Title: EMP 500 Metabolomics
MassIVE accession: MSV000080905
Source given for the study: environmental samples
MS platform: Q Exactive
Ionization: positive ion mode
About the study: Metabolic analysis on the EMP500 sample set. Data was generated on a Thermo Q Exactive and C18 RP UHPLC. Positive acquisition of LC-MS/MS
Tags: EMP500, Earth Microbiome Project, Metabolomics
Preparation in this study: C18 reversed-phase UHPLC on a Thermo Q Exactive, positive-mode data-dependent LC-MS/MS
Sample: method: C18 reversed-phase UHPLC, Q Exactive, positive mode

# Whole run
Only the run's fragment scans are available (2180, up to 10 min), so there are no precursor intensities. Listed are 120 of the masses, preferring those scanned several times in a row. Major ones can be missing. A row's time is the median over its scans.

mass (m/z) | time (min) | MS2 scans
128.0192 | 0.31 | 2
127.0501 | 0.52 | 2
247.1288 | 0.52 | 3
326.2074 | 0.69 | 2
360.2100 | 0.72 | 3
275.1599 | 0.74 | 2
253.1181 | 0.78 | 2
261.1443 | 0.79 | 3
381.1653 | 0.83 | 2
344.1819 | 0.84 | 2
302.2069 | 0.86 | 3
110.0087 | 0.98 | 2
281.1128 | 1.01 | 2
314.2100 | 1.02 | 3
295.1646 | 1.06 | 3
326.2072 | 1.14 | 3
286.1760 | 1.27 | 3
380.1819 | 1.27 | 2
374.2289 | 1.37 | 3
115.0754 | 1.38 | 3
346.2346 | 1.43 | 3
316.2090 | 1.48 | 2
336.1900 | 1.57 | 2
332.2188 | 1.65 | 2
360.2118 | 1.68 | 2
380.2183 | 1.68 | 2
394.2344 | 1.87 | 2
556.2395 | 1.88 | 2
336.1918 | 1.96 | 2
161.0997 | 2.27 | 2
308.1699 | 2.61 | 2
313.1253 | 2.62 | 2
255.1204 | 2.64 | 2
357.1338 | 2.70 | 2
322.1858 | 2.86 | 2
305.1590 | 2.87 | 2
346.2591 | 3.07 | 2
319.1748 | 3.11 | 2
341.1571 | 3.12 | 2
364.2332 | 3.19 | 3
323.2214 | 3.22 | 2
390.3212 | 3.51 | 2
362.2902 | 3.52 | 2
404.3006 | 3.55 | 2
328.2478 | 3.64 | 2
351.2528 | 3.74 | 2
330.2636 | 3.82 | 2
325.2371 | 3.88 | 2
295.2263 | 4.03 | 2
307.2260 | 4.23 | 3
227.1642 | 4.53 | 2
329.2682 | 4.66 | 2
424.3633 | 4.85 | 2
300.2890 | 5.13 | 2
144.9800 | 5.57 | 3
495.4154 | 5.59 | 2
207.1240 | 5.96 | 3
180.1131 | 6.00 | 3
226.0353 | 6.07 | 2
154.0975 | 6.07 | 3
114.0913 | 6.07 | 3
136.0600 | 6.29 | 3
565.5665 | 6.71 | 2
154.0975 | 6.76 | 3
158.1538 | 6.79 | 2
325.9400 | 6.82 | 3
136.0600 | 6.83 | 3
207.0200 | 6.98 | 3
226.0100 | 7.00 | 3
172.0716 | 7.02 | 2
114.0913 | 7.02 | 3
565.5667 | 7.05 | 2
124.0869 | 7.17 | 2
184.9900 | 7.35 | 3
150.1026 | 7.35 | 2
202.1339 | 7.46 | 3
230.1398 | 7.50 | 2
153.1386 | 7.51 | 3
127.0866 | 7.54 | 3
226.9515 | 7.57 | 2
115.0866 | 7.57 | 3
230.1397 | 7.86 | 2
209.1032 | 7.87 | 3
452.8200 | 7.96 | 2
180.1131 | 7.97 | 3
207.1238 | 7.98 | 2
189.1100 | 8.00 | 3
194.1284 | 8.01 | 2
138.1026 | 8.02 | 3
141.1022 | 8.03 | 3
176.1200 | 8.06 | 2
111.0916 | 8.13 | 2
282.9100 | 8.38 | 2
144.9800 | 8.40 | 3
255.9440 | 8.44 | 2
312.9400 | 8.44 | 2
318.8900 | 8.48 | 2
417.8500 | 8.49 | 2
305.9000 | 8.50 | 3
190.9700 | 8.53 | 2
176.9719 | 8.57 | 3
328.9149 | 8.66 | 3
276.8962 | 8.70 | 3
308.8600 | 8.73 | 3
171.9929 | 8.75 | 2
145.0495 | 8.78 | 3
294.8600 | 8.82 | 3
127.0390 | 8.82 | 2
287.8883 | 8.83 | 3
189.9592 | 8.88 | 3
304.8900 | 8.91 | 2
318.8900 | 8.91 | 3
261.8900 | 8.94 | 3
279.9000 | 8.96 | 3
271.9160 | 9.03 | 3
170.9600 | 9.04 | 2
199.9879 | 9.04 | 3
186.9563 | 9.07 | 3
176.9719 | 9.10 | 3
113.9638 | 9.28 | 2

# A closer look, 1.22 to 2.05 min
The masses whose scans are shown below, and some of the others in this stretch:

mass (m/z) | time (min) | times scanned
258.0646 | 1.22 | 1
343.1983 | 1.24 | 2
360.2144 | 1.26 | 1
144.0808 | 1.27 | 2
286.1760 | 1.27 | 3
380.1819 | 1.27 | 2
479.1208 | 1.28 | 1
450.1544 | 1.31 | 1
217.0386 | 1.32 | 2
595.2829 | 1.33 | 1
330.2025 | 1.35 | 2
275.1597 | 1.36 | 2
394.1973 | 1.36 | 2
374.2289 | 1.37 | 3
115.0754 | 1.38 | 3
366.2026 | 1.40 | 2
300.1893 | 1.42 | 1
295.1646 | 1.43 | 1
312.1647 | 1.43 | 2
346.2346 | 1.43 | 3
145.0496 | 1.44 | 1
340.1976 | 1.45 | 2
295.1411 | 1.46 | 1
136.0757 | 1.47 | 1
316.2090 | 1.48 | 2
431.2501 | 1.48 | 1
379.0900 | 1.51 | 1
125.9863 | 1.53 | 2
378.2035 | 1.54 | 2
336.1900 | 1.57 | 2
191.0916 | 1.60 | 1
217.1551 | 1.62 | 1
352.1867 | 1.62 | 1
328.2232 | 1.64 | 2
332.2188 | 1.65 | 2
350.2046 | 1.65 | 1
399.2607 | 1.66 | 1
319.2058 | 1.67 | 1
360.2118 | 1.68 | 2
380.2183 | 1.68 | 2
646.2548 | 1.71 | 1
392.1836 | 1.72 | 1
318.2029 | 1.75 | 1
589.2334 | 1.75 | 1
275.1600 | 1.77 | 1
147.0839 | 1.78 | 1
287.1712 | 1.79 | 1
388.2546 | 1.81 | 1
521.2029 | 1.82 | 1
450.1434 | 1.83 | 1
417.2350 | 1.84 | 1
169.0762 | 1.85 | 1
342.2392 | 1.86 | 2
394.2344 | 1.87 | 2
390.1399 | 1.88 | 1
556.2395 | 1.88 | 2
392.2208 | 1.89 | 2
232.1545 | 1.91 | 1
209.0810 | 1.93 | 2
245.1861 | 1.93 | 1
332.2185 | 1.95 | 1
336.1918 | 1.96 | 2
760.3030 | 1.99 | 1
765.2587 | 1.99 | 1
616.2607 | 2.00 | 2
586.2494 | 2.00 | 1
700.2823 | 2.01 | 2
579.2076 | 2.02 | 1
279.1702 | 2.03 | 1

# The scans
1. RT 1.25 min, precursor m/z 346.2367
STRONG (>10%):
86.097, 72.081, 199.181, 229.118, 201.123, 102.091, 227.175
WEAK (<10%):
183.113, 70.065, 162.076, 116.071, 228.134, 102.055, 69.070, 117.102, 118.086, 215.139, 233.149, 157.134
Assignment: Low-mass fragments fit 116.071 C5H10NO2+, 86.097 C5H12N+, 72.081 C4H10N+, 70.065 C4H8N+. Commonly read as 86.097 (leucine or isoleucine immonium), though other structures fit.

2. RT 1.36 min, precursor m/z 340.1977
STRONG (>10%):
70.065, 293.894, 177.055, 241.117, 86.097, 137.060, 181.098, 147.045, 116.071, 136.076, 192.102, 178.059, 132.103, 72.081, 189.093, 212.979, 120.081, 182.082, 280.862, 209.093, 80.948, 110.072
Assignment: Best ion formula, uncertain: C15H26N5O4+. The call may need more than this one scan. Estimated probability 0.66.
Peak formulas, by exact mass: 241.117 C9H15N5O3+•; 209.093 C10H13N2O3+; 192.102 C11H14NO2+; 182.082 C9H12NO3+; 181.098 C9H13N2O2+; 177.055 C10H9O3+; 147.045 C9H7O2+; 137.060 C8H9O2+; 136.076 C8H10NO+; 132.103 C6H14NO2+; 120.081 C8H10N+; 116.071 C5H10NO2+; 110.072 C5H8N3+; 86.097 C5H12N+; 72.081 C4H10N+; 70.065 C4H8N+
Structure candidates for C15H25N5O4 [M+H]+, most likely first: 0.29 CCC(C)C(N)C(=O)NC(Cc1cnc[nH]1)C(=O)NC(C)C(=O)O; 0.03 CC(C)CC(N)C(=O)NC(Cc1cnc[nH]1)C(=O)NC(C)C(=O)O; 0.68 not listed

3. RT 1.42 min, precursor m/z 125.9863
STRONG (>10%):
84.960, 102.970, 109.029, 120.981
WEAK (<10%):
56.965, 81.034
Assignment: Likely calcium adduct ion: CaC3H4NO2+. Estimated probability 0.65.

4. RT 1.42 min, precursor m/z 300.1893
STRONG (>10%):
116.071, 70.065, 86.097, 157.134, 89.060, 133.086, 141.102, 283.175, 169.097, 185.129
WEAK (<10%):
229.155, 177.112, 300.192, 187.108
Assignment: C14H26N3O4+; most likely C14H25N3O4 as [M+H]+. No structure assigned. Estimated probability 0.98. Class: Carboxylic acids and derivatives.
Peak formulas, by exact mass: 300.192 precursor; 229.155 C11H21N2O3+; 185.129 C9H17N2O2+; 169.097 C8H13N2O2+; 157.134 C8H17N2O+; 141.102 C7H13N2O+; 116.071 C5H10NO2+; 86.097 C5H12N+; 70.065 C4H8N+
Structure candidates for C14H25N3O4 [M+H]+, most likely first: 0.50 Ala-Ile-Pro, CCC(C)C(NC(=O)C(C)N)C(=O)N1CCCC1C(=O)O; 0.04 Ala-Leu-Pro, CC(C)CC(NC(=O)C(C)N)C(=O)N1CCCC1C(=O)O; 0.03 Leu-Ala-Pro, CC(C)CC(N)C(=O)NC(C)C(=O)N1CCCC1C(=O)O; 0.43 not listed

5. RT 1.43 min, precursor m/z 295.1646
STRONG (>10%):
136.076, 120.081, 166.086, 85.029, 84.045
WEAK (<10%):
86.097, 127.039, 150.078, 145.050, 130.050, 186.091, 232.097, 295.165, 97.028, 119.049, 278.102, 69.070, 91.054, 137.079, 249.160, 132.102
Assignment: Tentative: H-Tyr-Leu-OH (C15H22N2O4, [M+H]+), CC(C)CC(NC(=O)C(N)Cc1ccc(O)cc1)C(=O)O, or a close isomer.
Peak formulas, by exact mass: 295.165 precursor; 249.160 C14H21N2O2+; 166.086 C9H12NO2+; 136.076 C8H10NO+; 132.102 C6H14NO2+; 120.081 C8H10N+; 119.049 C8H7O+; 91.054 C7H7+; 86.097 C5H12N+; 84.045 C4H6NO+

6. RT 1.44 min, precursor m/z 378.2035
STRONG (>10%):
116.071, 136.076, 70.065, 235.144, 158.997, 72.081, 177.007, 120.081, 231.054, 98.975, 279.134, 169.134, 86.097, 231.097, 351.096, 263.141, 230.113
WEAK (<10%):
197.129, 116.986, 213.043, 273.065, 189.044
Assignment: C19H28N3O5+; most likely C19H27N3O5 as [M+H]+. No structure assigned. Estimated probability 0.93.
Peak formulas, by exact mass: 279.134 C14H19N2O4+; 263.141 C17H17N3+•; 235.144 C13H19N2O2+; 231.097 C9H15N2O5+; 230.113 C9H16N3O4+; 197.129 C10H17N2O2+; 169.134 C9H17N2O+; 136.076 C8H10NO+; 120.081 C8H10N+; 116.071 C5H10NO2+; 86.097 C5H12N+; 72.081 C4H10N+; 70.065 C4H8N+
Structure candidates for C19H27N3O5 [M+H]+, most likely first: 0.27 Val-Tyr-Pro, CC(C)C(N)C(=O)NC(Cc1ccc(O)cc1)C(=O)N1CCCC1C(=O)O; 0.20 Tyr-Val-Pro, CC(C)C(NC(=O)C(N)Cc1ccc(O)cc1)C(=O)N1CCCC1C(=O)O; 0.53 not listed

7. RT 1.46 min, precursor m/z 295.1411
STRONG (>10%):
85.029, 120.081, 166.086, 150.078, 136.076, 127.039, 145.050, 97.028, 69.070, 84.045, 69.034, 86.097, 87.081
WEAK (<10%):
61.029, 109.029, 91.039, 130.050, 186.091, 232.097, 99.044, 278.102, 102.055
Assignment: Low-mass fragments fit 130.050 C5H8NO3+, 120.081 C8H10N+, 91.039 C3H7O3+, 86.097 C5H12N+, 85.029 C4H5O2+, 84.045 C4H6NO+, 69.070 C5H9+, 69.034 C4H5O+, 61.029 C2H5O2+. Commonly read as 120.081 (phenylalanine immonium), though other structures fit.

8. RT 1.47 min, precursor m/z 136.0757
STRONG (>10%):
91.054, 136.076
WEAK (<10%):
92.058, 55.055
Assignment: Ion formula C8H10NO+; adduct and structure open. May be an in-source fragment. Estimated probability 1.00.
Peak formulas, by exact mass: 136.076 precursor; 91.054 C7H7+

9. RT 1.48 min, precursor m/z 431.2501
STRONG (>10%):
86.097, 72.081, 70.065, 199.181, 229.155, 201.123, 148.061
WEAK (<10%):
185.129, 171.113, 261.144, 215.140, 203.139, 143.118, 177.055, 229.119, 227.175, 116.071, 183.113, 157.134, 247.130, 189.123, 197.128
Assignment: [M+H]+ of C19H34N4O7; a weak lead is CCC(C)C(N)C(=O)NC(C)C(=O)NC(C(=O)NC(CCC(=O)O)C(=O)O)C(C)C or something close to it. Estimated probability 0.51.
Peak formulas, by exact mass: 261.144 C11H21N2O5+; 247.130 C10H19N2O5+; 229.155 C11H21N2O3+; 229.119 C10H17N2O4+; 227.175 C12H23N2O2+; 215.140 C10H19N2O3+; 203.139 C9H19N2O3+; 201.123 C9H17N2O3+; 199.181 C11H23N2O+; 197.128 C10H17N2O2+; 189.123 C8H17N2O3+; 185.129 C9H17N2O2+; 183.113 C9H15N2O2+; 177.055 C10H9O3+; 171.113 C8H15N2O2+; 157.134 C8H17N2O+; 148.061 C5H10NO4+; 143.118 C7H15N2O+; 116.071 C5H10NO2+; 86.097 C5H12N+; 72.081 C4H10N+; 70.065 C4H8N+

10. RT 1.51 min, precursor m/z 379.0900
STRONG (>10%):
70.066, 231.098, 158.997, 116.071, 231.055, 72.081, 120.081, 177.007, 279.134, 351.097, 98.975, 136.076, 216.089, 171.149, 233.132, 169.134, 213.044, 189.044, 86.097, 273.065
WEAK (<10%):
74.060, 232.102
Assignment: Likely metal adduct ion. Estimated probability 0.55.

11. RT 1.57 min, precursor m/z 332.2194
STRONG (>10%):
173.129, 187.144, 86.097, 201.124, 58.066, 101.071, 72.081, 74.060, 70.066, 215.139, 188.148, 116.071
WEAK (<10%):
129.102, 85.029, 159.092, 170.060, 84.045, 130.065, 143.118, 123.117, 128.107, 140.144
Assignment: C15H30N3O5+; most likely C15H29N3O5 as [M+H]+. No structure assigned. Estimated probability 0.95.
Peak formulas, by exact mass: 215.139 C10H19N2O3+; 201.124 C9H17N2O3+; 187.144 C9H19N2O2+; 173.129 C8H17N2O2+; 170.060 C11H8NO+; 159.092 C10H11N2+; 143.118 C7H15N2O+; 140.144 C9H18N+; 130.065 C9H8N+; 129.102 C6H13N2O+; 128.107 C7H14NO+; 123.117 C9H15+; 116.071 C5H10NO2+; 101.071 C4H9N2O+; 86.097 C5H12N+; 85.029 C4H5O2+; 84.045 C4H6NO+; 74.060 C3H8NO+; 72.081 C4H10N+; 70.066 C4H8N+; 58.066 C3H8N+
Structure candidates for C15H29N3O5 [M+H]+, most likely first: 0.20 Thr-Val-Leu, CC(C)CC(NC(=O)C(NC(=O)C(N)C(C)O)C(C)C)C(=O)O; 0.14 Thr-Val-Ile, CCC(C)C(NC(=O)C(NC(=O)C(N)C(C)O)C(C)C)C(=O)O; 0.66 not listed

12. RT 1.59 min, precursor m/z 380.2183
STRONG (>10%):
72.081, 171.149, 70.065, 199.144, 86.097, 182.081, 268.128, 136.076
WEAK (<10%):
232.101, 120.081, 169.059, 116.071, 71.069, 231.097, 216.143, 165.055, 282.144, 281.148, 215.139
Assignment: [M+H]+ of C19H29N3O5; a weak lead is Val-Val-Tyr, CC(C)C(N)C(=O)NC(C(=O)NC(Cc1ccc(O)cc1)C(=O)O)C(C)C or something close to it. Estimated probability 0.54. Class: Polypeptides.
Peak formulas, by exact mass: 282.144 C13H20N3O4+; 268.128 C12H18N3O4+; 231.097 C9H15N2O5+; 199.144 C10H19N2O2+; 182.081 C9H12NO3+; 171.149 C9H19N2O+; 165.055 C9H9O3+; 136.076 C8H10NO+; 120.081 C8H10N+; 116.071 C5H10NO2+; 86.097 C5H12N+; 72.081 C4H10N+; 70.065 C4H8N+

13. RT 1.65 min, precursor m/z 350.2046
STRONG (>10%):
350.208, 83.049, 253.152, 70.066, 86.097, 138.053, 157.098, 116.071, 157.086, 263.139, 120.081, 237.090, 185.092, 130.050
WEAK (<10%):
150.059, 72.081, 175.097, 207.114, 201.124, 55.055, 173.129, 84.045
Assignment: [M+Na]+ of C16H29N3O4; a weak lead is Leu-Val-Pro, CC(C)CC(N)C(=O)NC(C(=O)N1CCCC1C(=O)O)C(C)C or something close to it. Estimated probability 0.51. Class: Carboxylic acids and derivatives. This ion alone may not settle the call.
Peak formulas, by exact mass: 350.208 precursor; 263.139 C14H19N2O3+; 253.152 C11H22N2NaO3+; 185.092 C8H13N2O3+; 175.097 C8H15O4+; 157.086 C8H13O3+; 138.053 C5H9NNaO2+; 130.050 C5H8NO3+; 120.081 C8H10N+; 116.071 C5H10NO2+; 86.097 C5H12N+; 84.045 C4H6NO+; 83.049 C5H7O+; 72.081 C4H10N+; 70.066 C4H8N+; 55.055 C4H7+

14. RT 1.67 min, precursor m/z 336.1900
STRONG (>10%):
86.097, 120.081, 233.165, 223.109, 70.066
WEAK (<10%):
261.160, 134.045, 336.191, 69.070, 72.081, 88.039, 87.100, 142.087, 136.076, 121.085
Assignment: [M+H]+ of C17H25N3O4; a weak lead is Leu-Phe-Gly, CC(C)CC(N)C(=O)NC(Cc1ccccc1)C(=O)NCC(=O)O or something close to it. A better scan would help confirm this. Estimated probability 0.50.
Peak formulas, by exact mass: 336.191 precursor; 261.160 C15H21N2O2+; 233.165 C14H21N2O+; 223.109 C11H15N2O3+; 134.045 C4H8NO4+; 120.081 C8H10N+; 88.039 C3H6NO2+; 86.097 C5H12N+; 72.081 C4H10N+; 70.066 C4H8N+; 69.070 C5H9+
Structure candidates for C17H25N3O4 [M+H]+, most likely first: 0.27 Leu-Phe-Gly, CC(C)CC(N)C(=O)NC(Cc1ccccc1)C(=O)NCC(=O)O; 0.05 Ile-Phe-Gly, CCC(C)C(N)C(=O)NC(Cc1ccccc1)C(=O)NCC(=O)O; 0.68 not listed

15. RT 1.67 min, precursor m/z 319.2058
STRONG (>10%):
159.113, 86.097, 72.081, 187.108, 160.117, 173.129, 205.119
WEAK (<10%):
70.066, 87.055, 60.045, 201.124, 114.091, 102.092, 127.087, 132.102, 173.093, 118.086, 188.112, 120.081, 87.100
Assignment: Low-mass fragments fit 87.055 C3H7N2O+, 86.097 C5H12N+, 72.081 C4H10N+, 70.066 C4H8N+, 60.045 C2H6NO+. Commonly read as 86.097 (leucine or isoleucine immonium), though other structures fit.

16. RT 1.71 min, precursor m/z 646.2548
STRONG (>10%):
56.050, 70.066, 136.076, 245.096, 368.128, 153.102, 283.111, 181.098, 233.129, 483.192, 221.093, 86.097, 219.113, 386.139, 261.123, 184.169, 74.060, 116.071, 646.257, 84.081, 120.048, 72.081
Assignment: Best ion formula, uncertain: C30H40N5O9S+. Estimated probability 0.59.
Peak formulas, by exact mass: 646.257 precursor; 368.128 C16H22N3O5S+; 261.123 C14H17N2O3+; 233.129 C13H17N2O2+; 221.093 C11H13N2O3+; 219.113 C12H15N2O2+; 184.169 C11H22NO+; 181.098 C9H13N2O2+; 153.102 C8H13N2O+; 136.076 C8H10NO+; 120.048 C4H10NOS+; 116.071 C5H10NO2+; 86.097 C5H12N+; 84.081 C5H10N+; 74.060 C3H8NO+; 72.081 C4H10N+; 70.066 C4H8N+; 56.050 C3H6N+

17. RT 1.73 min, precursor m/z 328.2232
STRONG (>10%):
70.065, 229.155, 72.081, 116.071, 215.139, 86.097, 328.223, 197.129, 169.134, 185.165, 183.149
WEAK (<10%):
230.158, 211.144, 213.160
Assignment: Elutes with scan 13, and the two masses fit one molecule, C16H29N3O4, as [M+Na]+ there and [M+H]+ here. Without that clue: [M+H]+ of C16H29N3O4; a weak lead is Diprotin B, CC(C)CC(NC(=O)C1CCCN1C(=O)C(N)C(C)C)C(=O)O or something close to it. Estimated probability 0.52. Class: Carboxylic acids and derivatives.
Peak formulas, by exact mass: 328.223 precursor; 229.155 C11H21N2O3+; 215.139 C10H19N2O3+; 213.160 C11H21N2O2+; 211.144 C11H19N2O2+; 197.129 C10H17N2O2+; 185.165 C10H21N2O+; 183.149 C10H19N2O+; 169.134 C9H17N2O+; 116.071 C5H10NO2+; 86.097 C5H12N+; 72.081 C4H10N+; 70.065 C4H8N+
Structure candidates for C16H29N3O4 [M+H]+, most likely first: 0.30 Diprotin B, CC(C)CC(NC(=O)C1CCCN1C(=O)C(N)C(C)C)C(=O)O; 0.11 CCC(C)C(NC(=O)C1CCCN1C(=O)C(N)C(C)C)C(=O)O; 0.59 not listed

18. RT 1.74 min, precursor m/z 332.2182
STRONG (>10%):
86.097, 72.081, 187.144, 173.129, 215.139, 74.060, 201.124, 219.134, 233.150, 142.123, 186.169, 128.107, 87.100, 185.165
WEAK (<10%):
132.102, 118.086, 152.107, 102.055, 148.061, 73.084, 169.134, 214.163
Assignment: C15H30N3O5+; most likely C15H29N3O5 as [M+H]+. No structure assigned. Estimated probability 0.99. Class: Polypeptides.
Peak formulas, by exact mass: 233.150 C10H21N2O4+; 219.134 C9H19N2O4+; 215.139 C10H19N2O3+; 201.124 C9H17N2O3+; 187.144 C9H19N2O2+; 185.165 C10H21N2O+; 173.129 C8H17N2O2+; 169.134 C9H17N2O+; 152.107 C9H14NO+; 148.061 C5H10NO4+; 142.123 C8H16NO+; 132.102 C6H14NO2+; 128.107 C7H14NO+; 118.086 C5H12NO2+; 102.055 C4H8NO2+; 86.097 C5H12N+; 74.060 C3H8NO+; 72.081 C4H10N+
Structure candidates for C15H29N3O5 [M+H]+, most likely first: 0.07 Leu-Thr-Val, CC(C)CC(N)C(=O)NC(C(=O)NC(C(=O)O)C(C)C)C(C)O; 0.07 Val-Thr-Leu, CC(C)CC(NC(=O)C(NC(=O)C(N)C(C)C)C(C)O)C(=O)O; 0.86 not listed

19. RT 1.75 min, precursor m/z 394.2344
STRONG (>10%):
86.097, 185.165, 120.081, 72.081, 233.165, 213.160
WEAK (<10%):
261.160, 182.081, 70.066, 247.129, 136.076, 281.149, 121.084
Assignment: [M+H]+ of C20H31N3O5; a weak lead is Leu-Val-Tyr, CC(C)CC(N)C(=O)NC(C(=O)NC(Cc1ccc(O)cc1)C(=O)O)C(C)C or something close to it. Estimated probability 0.52.
Peak formulas, by exact mass: 261.160 C15H21N2O2+; 233.165 C14H21N2O+; 213.160 C11H21N2O2+; 185.165 C10H21N2O+; 182.081 C9H12NO3+; 120.081 C8H10N+; 86.097 C5H12N+; 72.081 C4H10N+; 70.066 C4H8N+
Structure candidates for C20H31N3O5 [M+H]+, most likely first: 0.41 Leu-Val-Tyr, CC(C)CC(N)C(=O)NC(C(=O)NC(Cc1ccc(O)cc1)C(=O)O)C(C)C; 0.12 Ile-Val-Tyr, CCC(C)C(N)C(=O)NC(C(=O)NC(Cc1ccc(O)cc1)C(=O)O)C(C)C; 0.47 not listed

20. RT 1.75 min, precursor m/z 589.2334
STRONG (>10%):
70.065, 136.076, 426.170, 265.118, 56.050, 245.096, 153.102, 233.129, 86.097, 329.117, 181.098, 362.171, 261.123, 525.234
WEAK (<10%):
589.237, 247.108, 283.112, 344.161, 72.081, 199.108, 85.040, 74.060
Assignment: Low-mass fragments fit 86.097 C5H12N+, 70.065 C4H8N+, 56.050 C3H6N+. Commonly read as 86.097 (leucine or isoleucine immonium), 70.065 (proline immonium), though other structures fit.

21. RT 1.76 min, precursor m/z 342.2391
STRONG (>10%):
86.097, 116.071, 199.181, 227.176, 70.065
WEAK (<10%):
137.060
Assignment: [M+H]+ of C17H31N3O4; a weak lead is Ile-Ile-Pro, CCC(C)C(N)C(=O)NC(C(=O)N1CCCC1C(=O)O)C(C)CC or something close to it. Estimated probability 0.53. Class: Carboxylic acids and derivatives.
Peak formulas, by exact mass: 227.176 C12H23N2O2+; 199.181 C11H23N2O+; 116.071 C5H10NO2+; 86.097 C5H12N+; 70.065 C4H8N+
Structure candidates for C17H31N3O4 [M+H]+, most likely first: 0.25 Ile-Ile-Pro, CCC(C)C(N)C(=O)NC(C(=O)N1CCCC1C(=O)O)C(C)CC; 0.08 Ile-Leu-Pro, CCC(C)C(N)C(=O)NC(CC(C)C)C(=O)N1CCCC1C(=O)O; 0.05 Leu-Ile-Pro, CCC(C)C(NC(=O)C(N)CC(C)C)C(=O)N1CCCC1C(=O)O; 0.05 Leu-Leu-Pro, CC(C)CC(N)C(=O)NC(CC(C)C)C(=O)N1CCCC1C(=O)O; 0.57 not listed

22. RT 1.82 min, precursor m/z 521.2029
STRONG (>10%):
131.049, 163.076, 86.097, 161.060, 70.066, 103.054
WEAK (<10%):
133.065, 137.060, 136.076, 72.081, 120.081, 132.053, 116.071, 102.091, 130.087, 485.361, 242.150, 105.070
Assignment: Low-mass fragments fit 103.054 C8H7+, 86.097 C5H12N+, 70.066 C4H8N+. Commonly read as 86.097 (leucine or isoleucine immonium), 70.066 (proline immonium), though other structures fit.

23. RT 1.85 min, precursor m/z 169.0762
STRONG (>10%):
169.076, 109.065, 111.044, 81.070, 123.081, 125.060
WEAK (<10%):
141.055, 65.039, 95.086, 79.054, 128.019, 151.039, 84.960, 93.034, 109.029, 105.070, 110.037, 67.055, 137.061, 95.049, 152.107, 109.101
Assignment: Low-mass fragments fit 109.101 C8H13+, 105.070 C8H9+, 95.086 C7H11+, 81.070 C6H9+, 79.054 C6H7+.

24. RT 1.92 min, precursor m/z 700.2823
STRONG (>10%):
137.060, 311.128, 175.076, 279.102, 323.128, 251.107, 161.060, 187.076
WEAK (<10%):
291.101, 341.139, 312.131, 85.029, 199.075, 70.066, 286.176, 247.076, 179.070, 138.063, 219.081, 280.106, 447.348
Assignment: [M+NH4]+ of C32H42O16; a weak lead is COc1cc(C2Oc3c(OC)cc(C=CCOC4OC(CO)C(O)C(O)C4O)cc3C2CO)ccc1OC1OC(CO)C(O)C(O)C1O or something close to it. Estimated probability 0.53. Class: 2-arylbenzofuran flavonoids.
Peak formulas, by exact mass: 341.139 C20H21O5+; 323.128 C20H19O4+; 311.128 C19H19O4+; 291.101 C19H15O3+; 279.102 C18H15O3+; 251.107 C17H15O2+; 247.076 C17H11O2+; 199.075 C13H11O2+; 187.076 C12H11O2+; 175.076 C11H11O2+; 161.060 C10H9O2+; 137.060 C8H9O2+; 85.029 C4H5O2+

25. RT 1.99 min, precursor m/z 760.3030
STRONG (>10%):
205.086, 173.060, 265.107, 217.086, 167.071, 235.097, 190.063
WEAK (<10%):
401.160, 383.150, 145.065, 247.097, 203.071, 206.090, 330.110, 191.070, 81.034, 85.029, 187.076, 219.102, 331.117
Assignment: Putatively Eleutheroside E (C34H46O18, [M+NH4]+): COc1cc(C2OCC3C(c4cc(OC)c(OC5OC(CO)C(O)C(O)C5O)c(OC)c4)OCC23)cc(OC)c1OC1OC(CO)C(O)C(O)C1O Stereochemistry is not determined. (Lignan glycosides).
Peak formulas, by exact mass: 401.160 C22H25O7+; 383.150 C22H23O6+; 331.117 C18H19O6+; 265.107 C14H17O5+; 247.097 C14H15O4+; 235.097 C13H15O4+; 219.102 C13H15O3+; 217.086 C13H13O3+; 205.086 C12H13O3+; 203.071 C12H11O3+; 191.070 C11H11O3+; 190.063 C11H10O3+•; 187.076 C12H11O2+; 173.060 C11H9O2+; 167.071 C9H11O3+; 145.065 C10H9O+; 85.029 C4H5O2+; 81.034 C5H5O+

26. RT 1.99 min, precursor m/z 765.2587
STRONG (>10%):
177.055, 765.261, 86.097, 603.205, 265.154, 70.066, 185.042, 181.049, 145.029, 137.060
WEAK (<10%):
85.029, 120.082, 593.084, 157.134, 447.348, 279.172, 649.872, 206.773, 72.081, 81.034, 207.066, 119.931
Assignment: Comes out with scan 25, and together they fit one molecule, C34H46O18, as [M+NH4]+ there and [M+Na]+ here. Going by this scan only: Neutral losses: C6H10O5 to 603.205. Low-mass fragments fit 157.134 C8H17N2O+, 120.082 C8H10N+, 86.097 C5H12N+, 85.029 C4H5O2+, 81.034 C5H5O+, 72.081 C4H10N+, 70.066 C4H8N+. Commonly read as 86.097 (leucine or isoleucine immonium), 70.066 (proline immonium), though other structures fit.

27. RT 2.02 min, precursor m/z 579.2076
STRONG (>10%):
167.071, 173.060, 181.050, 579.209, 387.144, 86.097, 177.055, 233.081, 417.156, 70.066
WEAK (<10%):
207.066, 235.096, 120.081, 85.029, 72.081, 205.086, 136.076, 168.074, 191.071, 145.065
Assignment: Neutral losses: C6H10O5 to 417.156. Low-mass fragments fit 120.081 C8H10N+, 86.097 C5H12N+, 85.029 C4H5O2+, 72.081 C4H10N+, 70.066 C4H8N+. Commonly read as 86.097 (leucine or isoleucine immonium), though other structures fit.

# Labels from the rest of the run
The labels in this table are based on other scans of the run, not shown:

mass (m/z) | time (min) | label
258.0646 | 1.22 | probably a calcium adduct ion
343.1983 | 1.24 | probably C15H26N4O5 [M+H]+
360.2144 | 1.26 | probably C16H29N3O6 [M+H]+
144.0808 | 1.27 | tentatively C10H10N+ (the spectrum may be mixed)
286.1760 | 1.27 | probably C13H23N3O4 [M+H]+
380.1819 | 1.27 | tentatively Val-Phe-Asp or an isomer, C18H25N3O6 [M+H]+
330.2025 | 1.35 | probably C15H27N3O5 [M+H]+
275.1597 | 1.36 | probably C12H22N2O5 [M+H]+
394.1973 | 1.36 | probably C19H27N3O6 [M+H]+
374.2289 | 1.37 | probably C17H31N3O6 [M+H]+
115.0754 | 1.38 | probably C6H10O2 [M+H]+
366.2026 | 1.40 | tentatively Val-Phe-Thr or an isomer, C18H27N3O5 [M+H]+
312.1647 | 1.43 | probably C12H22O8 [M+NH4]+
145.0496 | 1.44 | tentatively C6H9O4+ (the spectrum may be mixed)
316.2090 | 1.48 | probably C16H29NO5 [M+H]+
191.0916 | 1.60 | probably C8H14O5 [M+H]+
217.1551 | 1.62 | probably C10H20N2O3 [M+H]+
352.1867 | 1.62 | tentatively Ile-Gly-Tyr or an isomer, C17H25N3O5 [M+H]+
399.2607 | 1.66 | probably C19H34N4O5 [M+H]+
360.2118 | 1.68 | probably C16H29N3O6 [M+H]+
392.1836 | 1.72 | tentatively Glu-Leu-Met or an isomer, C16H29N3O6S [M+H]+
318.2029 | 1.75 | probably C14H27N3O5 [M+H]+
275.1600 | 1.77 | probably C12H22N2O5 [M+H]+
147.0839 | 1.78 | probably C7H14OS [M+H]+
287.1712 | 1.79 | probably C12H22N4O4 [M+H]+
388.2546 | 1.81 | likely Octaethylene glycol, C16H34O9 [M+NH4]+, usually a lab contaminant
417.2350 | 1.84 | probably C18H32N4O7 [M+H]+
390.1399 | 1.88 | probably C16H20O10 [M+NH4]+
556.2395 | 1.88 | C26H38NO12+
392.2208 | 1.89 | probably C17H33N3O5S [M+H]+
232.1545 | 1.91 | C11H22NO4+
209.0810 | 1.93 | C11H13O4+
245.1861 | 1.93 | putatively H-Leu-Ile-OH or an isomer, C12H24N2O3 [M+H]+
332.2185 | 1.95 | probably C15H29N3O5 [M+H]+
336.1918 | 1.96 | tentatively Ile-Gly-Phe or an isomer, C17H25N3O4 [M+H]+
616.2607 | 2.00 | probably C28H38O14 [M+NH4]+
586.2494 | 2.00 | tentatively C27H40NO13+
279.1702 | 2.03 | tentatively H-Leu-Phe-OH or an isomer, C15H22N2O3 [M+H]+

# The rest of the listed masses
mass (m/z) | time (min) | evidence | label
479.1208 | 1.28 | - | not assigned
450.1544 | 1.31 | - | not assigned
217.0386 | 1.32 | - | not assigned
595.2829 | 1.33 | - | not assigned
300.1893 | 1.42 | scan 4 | probably C14H25N3O4 [M+H]+
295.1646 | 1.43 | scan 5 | tentatively H-Tyr-Leu-OH or an isomer, C15H22N2O4 [M+H]+
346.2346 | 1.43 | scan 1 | not assigned
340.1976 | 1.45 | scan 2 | tentatively C15H26N5O4+
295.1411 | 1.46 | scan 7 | not assigned
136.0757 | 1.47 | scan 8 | C8H10NO+
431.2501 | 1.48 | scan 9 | tentatively CCC(C)C(N)C(=O)NC(C)C(=O)NC(C(=O)NC(CCC(=O)O)C(=O)O)C(C)C or an isomer, C19H34N4O7 [M+H]+
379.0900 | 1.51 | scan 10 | probably a metal adduct ion
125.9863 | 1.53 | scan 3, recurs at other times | probably a calcium adduct ion (perhaps background, or a peak's tail)
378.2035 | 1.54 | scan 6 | probably C19H27N3O5 [M+H]+
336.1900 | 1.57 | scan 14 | tentatively Leu-Phe-Gly or an isomer, C17H25N3O4 [M+H]+
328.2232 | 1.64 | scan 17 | tentatively Diprotin B or an isomer, C16H29N3O4 [M+H]+
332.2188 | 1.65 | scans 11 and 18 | probably C15H29N3O5 [M+H]+
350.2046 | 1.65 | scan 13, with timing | tentatively Leu-Val-Pro or an isomer, C16H29N3O4 [M+Na]+, though it may just be [M+Na]+ of the molecule that gives 328.2232 (tentatively Diprotin B or an isomer)
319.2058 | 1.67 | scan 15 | not assigned
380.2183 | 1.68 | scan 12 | tentatively Val-Val-Tyr or an isomer, C19H29N3O5 [M+H]+
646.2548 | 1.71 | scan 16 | tentatively C30H40N5O9S+
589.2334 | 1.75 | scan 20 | not assigned
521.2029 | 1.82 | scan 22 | not assigned
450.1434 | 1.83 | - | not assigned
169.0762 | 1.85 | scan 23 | not assigned
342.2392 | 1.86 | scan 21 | tentatively Ile-Ile-Pro or an isomer, C17H31N3O4 [M+H]+
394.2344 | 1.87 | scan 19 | tentatively Leu-Val-Tyr or an isomer, C20H31N3O5 [M+H]+
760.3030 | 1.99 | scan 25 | putatively Eleutheroside E or an isomer, C34H46O18 [M+NH4]+
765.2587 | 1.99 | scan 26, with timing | probably [M+Na]+ of the molecule that gives 760.3030 (putatively Eleutheroside E or an isomer)
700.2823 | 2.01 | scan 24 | tentatively COc1cc(C2Oc3c(OC)cc(C=CCOC4OC(CO)C(O)C(O)C4O)cc3C2CO)ccc1OC1OC(CO)C(O)C(O)C1O or an isomer, C32H42O16 [M+NH4]+
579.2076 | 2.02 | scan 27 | not assigned

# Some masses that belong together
- At 1.99 min, 2 masses probably come from one molecule, putatively Eleutheroside E or an isomer (C34H46O18): 760.3030 [M+NH4]+ and 765.2587 [M+Na]+.